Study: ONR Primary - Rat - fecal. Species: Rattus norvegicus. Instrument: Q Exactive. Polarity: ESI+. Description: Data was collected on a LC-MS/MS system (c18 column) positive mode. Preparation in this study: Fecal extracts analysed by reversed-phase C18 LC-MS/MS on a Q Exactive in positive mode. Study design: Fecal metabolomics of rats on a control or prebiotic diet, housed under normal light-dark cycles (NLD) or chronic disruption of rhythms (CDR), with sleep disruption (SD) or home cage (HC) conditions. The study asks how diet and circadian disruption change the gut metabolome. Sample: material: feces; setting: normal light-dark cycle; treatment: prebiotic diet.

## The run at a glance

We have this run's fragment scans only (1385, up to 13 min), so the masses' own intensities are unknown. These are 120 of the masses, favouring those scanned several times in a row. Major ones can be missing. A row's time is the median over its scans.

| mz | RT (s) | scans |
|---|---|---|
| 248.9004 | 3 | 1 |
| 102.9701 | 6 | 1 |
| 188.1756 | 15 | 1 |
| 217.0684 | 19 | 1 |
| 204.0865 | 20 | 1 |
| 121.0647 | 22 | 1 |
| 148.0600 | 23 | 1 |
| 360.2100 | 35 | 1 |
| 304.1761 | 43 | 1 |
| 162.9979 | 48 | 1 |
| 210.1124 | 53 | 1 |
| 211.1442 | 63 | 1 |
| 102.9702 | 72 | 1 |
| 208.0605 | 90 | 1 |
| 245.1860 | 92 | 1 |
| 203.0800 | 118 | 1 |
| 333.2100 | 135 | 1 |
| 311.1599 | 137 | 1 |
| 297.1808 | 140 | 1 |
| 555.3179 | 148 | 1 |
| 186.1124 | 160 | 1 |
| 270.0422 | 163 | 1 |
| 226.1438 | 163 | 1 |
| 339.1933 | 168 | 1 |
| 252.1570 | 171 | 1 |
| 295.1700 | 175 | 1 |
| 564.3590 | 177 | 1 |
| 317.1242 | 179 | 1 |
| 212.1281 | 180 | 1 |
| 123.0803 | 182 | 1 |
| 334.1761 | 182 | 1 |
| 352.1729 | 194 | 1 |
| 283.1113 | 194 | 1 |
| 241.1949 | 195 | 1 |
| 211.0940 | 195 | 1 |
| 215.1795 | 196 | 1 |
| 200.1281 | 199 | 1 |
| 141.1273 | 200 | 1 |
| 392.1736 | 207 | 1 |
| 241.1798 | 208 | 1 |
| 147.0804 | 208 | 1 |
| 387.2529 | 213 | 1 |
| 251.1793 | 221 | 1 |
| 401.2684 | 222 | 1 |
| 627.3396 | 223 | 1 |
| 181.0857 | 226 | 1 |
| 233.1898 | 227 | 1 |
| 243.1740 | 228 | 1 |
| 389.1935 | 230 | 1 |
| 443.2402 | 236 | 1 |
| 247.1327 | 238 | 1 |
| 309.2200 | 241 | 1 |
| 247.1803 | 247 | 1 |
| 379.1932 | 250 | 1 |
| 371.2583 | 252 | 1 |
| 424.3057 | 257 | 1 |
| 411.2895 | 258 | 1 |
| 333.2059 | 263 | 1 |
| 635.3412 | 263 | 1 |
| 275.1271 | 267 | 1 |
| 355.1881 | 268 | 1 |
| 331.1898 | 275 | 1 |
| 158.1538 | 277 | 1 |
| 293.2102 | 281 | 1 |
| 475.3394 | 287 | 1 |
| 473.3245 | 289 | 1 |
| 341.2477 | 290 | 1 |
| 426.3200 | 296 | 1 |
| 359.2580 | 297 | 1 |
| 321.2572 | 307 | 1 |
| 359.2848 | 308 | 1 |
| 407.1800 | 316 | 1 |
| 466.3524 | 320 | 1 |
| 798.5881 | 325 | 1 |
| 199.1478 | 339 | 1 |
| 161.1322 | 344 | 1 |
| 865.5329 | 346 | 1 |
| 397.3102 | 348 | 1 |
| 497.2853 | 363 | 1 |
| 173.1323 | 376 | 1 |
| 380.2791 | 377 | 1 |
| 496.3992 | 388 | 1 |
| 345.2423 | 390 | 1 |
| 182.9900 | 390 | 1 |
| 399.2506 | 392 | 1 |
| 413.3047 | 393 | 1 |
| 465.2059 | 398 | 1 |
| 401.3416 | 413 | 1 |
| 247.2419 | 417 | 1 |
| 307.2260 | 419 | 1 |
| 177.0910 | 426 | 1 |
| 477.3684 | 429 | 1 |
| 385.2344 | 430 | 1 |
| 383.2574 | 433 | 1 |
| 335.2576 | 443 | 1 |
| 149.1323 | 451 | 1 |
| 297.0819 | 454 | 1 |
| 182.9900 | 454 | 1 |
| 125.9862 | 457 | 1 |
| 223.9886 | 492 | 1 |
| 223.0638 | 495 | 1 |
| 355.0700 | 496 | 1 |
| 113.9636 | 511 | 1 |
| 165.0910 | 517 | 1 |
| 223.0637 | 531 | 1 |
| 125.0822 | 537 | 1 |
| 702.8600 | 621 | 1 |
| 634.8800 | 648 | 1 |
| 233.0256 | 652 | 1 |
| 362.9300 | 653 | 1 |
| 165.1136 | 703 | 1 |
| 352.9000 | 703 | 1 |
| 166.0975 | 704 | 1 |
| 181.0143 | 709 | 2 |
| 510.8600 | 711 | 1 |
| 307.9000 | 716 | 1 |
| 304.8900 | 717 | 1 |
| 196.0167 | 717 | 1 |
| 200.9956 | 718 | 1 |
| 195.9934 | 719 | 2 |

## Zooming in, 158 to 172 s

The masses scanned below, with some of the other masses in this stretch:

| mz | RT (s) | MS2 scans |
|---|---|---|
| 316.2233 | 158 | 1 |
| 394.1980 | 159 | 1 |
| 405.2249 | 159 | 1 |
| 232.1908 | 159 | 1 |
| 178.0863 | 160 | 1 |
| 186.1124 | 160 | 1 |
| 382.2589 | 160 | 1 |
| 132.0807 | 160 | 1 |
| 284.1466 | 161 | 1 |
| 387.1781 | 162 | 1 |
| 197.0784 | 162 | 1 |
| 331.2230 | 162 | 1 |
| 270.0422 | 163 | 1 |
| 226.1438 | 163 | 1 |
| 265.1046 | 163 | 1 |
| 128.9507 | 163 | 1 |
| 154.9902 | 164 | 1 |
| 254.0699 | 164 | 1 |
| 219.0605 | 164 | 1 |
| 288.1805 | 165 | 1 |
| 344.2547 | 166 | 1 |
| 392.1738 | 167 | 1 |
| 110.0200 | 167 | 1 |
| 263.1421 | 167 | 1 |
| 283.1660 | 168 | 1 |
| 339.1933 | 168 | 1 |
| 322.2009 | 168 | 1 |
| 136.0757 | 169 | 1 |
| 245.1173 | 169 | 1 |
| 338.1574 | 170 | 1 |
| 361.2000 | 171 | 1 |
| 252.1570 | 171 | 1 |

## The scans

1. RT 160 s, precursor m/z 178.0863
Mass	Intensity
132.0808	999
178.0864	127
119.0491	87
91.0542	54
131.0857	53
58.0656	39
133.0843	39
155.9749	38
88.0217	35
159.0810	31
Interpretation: Ion C10H12NO2+, likely [M+H]+ of C10H11NO2; structure open. Estimated probability 0.95.
Peaks:
- 178.0864: precursor
- 132.0808: C9H10N+ (loss of CH2O2)
- 119.0491: C8H7O+ (loss of C2H5NO)
- 91.0542: C7H7+ (loss of C3H5NO2)
Ranked candidates for C10H11NO2 [M+H]+:
- 12% 1,2,3,4-Tetrahydroisoquinoline-3-carboxylic acid, O=C(O)C1Cc2ccccc2CN1
- 3% O=C(O)C1NCCc2ccccc21
- 85% other

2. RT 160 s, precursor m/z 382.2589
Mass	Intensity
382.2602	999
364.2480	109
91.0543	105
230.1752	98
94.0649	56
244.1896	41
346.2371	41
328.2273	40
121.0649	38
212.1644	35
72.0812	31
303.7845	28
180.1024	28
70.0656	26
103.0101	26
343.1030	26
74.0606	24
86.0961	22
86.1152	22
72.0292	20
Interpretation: Ion C21H36NO5+, likely [M+H]+ of C21H35NO5; structure open. Estimated probability 0.89.
Peaks:
- 382.2602: precursor
- 364.2480: C21H34NO4+ (loss of H2O)
- 346.2371: C21H32NO3+ (loss of 2 H2O)
- 328.2273: C21H30NO2+ (loss of 3 H2O)
- 230.1752: C12H24NO3+ (loss of C9H12O2)
- 212.1644: C12H22NO2+ (loss of C9H14O3)
- 180.1024: C10H14NO2+
- 121.0649: C8H9O+
- 94.0649: C6H8N+
- 91.0543: C7H7+
- 86.0961: C5H12N+
- 74.0606: C3H8NO+
- 72.0812: C4H10N+
- 70.0656: C4H8N+

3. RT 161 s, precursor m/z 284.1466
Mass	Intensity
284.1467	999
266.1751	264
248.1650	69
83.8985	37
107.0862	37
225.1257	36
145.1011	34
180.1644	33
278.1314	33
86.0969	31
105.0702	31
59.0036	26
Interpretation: Best ion formula, uncertain: C12H23NNaO5+. Another ion of the same compound would help confirm this.

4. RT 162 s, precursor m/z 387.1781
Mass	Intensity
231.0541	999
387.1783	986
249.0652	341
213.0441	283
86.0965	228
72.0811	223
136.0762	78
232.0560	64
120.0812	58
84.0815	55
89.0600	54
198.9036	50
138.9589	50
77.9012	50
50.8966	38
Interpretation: By mass alone: 136.0762 C8H10NO+, 120.0812 C8H10N+, 89.0600 C4H9O2+, 86.0965 C5H12N+, 72.0811 C4H10N+.

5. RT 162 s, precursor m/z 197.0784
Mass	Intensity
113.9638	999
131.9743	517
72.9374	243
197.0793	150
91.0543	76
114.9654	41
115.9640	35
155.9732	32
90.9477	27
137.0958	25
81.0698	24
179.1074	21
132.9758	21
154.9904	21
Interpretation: Reads as inorganic or metal-containing ion. Estimated probability 0.80.

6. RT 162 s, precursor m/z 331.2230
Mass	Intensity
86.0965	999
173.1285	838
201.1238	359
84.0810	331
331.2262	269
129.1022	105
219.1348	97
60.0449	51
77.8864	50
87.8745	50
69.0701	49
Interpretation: Ion C16H31N2O5+, likely [M+H]+ of C16H30N2O5; structure open. Estimated probability 0.97. Class: Carboxylic acids and derivatives.
Peaks:
- 331.2262: precursor
- 219.1348: C9H19N2O4+ (loss of C7H12O)
- 201.1238: C9H17N2O3+ (loss of C7H14O2)
- 173.1285: C8H17N2O2+ (loss of C8H14O3)
- 129.1022: C6H13N2O+
- 86.0965: C5H12N+
- 84.0810: C5H10N+
- 69.0701: C5H9+
- 60.0449: C2H6NO+
Ranked candidates for C16H30N2O5 [M+H]+:
- 7% CCCCCCC(=O)NC(CO)C(=O)NC(C(=O)O)C(C)CC (in silico)
- 5% CCCCCCC(=O)NC(CC(C)C)C(=O)NC(CO)C(=O)O (in silico)
- 88% other

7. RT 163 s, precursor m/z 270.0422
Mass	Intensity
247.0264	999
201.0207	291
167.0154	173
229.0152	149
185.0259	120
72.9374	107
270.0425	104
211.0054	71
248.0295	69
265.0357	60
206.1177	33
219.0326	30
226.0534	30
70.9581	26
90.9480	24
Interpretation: Reads as iron adduct ion (FeC10H16NO4+). Estimated probability 0.66.

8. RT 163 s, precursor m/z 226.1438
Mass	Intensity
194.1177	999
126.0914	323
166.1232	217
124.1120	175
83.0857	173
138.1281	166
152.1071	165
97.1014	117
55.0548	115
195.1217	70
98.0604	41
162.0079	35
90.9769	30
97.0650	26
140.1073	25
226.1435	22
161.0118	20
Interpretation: Ion C12H20NO3+, likely [M+H]+ of C12H19NO3; structure open. Estimated probability 0.88.
Peaks:
- 226.1435: precursor
- 194.1177: C11H16NO2+ (loss of CH4O)
- 166.1232: C10H16NO+ (loss of C2H4O2)
- 152.1071: C9H14NO+ (loss of C3H6O2)
- 138.1281: C9H16N+ (loss of C3H4O3)
- 126.0914: C7H12NO+ (loss of C5H8O2)
- 124.1120: C8H14N+ (loss of C4H6O3)
- 98.0604: C5H8NO+ (loss of C7H12O2)
- 97.1014: C7H13+ (loss of C5H7NO3)
- 83.0857: C6H11+ (loss of C6H9NO3)
- 55.0548: C4H7+ (loss of C8H13NO3)

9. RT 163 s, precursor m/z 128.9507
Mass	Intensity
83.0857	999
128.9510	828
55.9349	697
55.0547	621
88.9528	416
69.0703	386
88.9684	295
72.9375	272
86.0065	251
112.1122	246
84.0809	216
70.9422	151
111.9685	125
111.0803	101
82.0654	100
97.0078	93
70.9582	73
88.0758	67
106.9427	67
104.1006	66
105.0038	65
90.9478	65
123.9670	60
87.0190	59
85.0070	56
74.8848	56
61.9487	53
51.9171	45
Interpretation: Reads as iron adduct ion (FeC2H3NO2+). This scan alone may not settle the call. Estimated probability 0.95.

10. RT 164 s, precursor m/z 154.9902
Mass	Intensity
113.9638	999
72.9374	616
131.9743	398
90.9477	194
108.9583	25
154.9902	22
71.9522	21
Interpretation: Reads as inorganic or metal-containing ion. Estimated probability 0.80.

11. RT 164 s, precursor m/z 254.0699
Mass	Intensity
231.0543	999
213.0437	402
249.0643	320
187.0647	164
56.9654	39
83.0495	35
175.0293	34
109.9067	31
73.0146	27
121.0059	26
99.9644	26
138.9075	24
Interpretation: Reads as metal adduct ion. Estimated probability 0.73.

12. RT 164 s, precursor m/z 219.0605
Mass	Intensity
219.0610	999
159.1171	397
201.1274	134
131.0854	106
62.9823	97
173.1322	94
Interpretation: By mass alone: 131.0854 C10H11+.

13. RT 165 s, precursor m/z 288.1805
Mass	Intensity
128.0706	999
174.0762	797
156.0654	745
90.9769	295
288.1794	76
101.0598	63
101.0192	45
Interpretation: Ion C14H26NO5+, likely [M+H]+ of C14H25NO5; structure open. Estimated probability 0.89. Class: Carboxylic acids and derivatives.
Peaks:
- 288.1794: precursor
- 174.0762: C7H12NO4+ (loss of C7H14O)
- 156.0654: C7H10NO3+ (loss of C7H16O2)
- 128.0706: C6H10NO2+ (loss of C8H16O3)
- 101.0598: C5H9O2+ (loss of C9H17NO3)

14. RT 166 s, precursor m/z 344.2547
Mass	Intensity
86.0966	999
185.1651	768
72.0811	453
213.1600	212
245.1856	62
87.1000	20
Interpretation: Ion C17H34N3O4+, likely [M+H]+ of C17H33N3O4; structure open. Estimated probability 0.99. Class: Polypeptides.
Peaks:
- 245.1856: C12H25N2O3+ (loss of C5H9NO)
- 213.1600: C11H21N2O2+ (loss of C6H13NO2)
- 185.1651: C10H21N2O+ (loss of C7H13NO3)
- 86.0966: C5H12N+
- 72.0811: C4H10N+
Ranked candidates for C17H33N3O4 [M+H]+:
- 6% Val-Ile-Ile, CCC(C)C(NC(=O)C(NC(=O)C(N)C(C)C)C(C)CC)C(=O)O
- 4% Val-Ile-Leu, CCC(C)C(NC(=O)C(N)C(C)C)C(=O)NC(CC(C)C)C(=O)O
- 3% Val-Leu-Ile, CCC(C)C(NC(=O)C(CC(C)C)NC(=O)C(N)C(C)C)C(=O)O
- 87% other

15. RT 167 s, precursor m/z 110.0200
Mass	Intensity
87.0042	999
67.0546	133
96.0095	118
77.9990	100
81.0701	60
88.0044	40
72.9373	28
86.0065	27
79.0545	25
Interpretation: Reads as inorganic or metal-containing ion. This scan alone may not settle the call. Estimated probability 0.90.

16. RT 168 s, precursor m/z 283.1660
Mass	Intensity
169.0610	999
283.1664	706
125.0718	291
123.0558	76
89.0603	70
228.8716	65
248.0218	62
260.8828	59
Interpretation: By mass alone: 169.0610 C7H9N2O3+, 123.0558 C6H7N2O+, 89.0603 C4H9O2+.

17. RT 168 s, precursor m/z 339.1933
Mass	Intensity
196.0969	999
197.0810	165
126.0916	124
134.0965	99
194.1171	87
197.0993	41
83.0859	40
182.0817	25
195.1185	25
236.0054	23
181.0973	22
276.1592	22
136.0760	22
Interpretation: By mass alone: 134.0965 C9H12N+, 126.0916 C7H12NO+.

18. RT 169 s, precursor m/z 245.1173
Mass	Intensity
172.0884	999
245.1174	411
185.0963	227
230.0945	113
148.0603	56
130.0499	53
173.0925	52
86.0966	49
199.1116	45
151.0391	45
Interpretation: Ion C15H17O3+, likely [M+H]+ of C15H16O3; structure open. Estimated probability 0.89.
Peaks:
- 245.1174: precursor
- 230.0945: C14H14O3+•
- 199.1116: C14H15O+ (loss of CH2O2)
- 185.0963: C13H13O+ (loss of C2H4O2)
- 172.0884: C12H12O+•
- 151.0391: C8H7O3+ (loss of C7H10)

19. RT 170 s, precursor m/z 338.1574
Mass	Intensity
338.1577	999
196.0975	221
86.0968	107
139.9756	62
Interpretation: Best ion formula, uncertain: C15H25NNaO6+. Another ion of the same compound would help confirm this. Estimated probability 0.74.
Peaks:
- 338.1577: precursor
- 196.0975: C10H14NO3+ (loss of C5H11NaO3)
- 86.0968: C5H12N+

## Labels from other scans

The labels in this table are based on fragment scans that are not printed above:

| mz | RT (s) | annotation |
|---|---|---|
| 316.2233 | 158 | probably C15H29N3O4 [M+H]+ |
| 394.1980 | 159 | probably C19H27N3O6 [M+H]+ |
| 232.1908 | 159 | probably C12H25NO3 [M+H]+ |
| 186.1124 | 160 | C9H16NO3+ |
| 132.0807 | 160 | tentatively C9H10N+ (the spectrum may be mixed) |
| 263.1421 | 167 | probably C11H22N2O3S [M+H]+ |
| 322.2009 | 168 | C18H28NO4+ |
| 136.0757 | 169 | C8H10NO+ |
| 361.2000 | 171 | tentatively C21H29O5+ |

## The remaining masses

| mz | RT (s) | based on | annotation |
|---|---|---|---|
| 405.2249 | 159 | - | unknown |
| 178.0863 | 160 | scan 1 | probably C10H11NO2 [M+H]+ |
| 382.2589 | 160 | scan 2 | probably C21H35NO5 [M+H]+ |
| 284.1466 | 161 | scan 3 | tentatively C12H23NNaO5+ |
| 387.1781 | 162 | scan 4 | unknown |
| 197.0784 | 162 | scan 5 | probably an inorganic or metal-containing ion |
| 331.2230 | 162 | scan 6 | probably C16H30N2O5 [M+H]+ |
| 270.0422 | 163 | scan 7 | probably an iron adduct ion |
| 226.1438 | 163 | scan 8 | probably C12H19NO3 [M+H]+ |
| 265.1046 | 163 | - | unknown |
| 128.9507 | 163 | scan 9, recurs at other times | probably an iron adduct ion (perhaps background, or a peak's tail) |
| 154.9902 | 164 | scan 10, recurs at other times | probably an inorganic or metal-containing ion (perhaps background, or a peak's tail) |
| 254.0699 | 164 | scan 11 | probably a metal adduct ion |
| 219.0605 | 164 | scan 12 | unknown |
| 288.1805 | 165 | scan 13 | probably C14H25NO5 [M+H]+ |
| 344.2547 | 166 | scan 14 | probably C17H33N3O4 [M+H]+ |
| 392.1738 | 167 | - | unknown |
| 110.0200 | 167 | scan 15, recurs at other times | probably an inorganic or metal-containing ion (perhaps background, or a peak's tail) |
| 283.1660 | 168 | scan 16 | unknown |
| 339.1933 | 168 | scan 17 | unknown |
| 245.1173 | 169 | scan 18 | probably C15H16O3 [M+H]+ |
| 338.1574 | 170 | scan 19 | tentatively C15H25NNaO6+ |
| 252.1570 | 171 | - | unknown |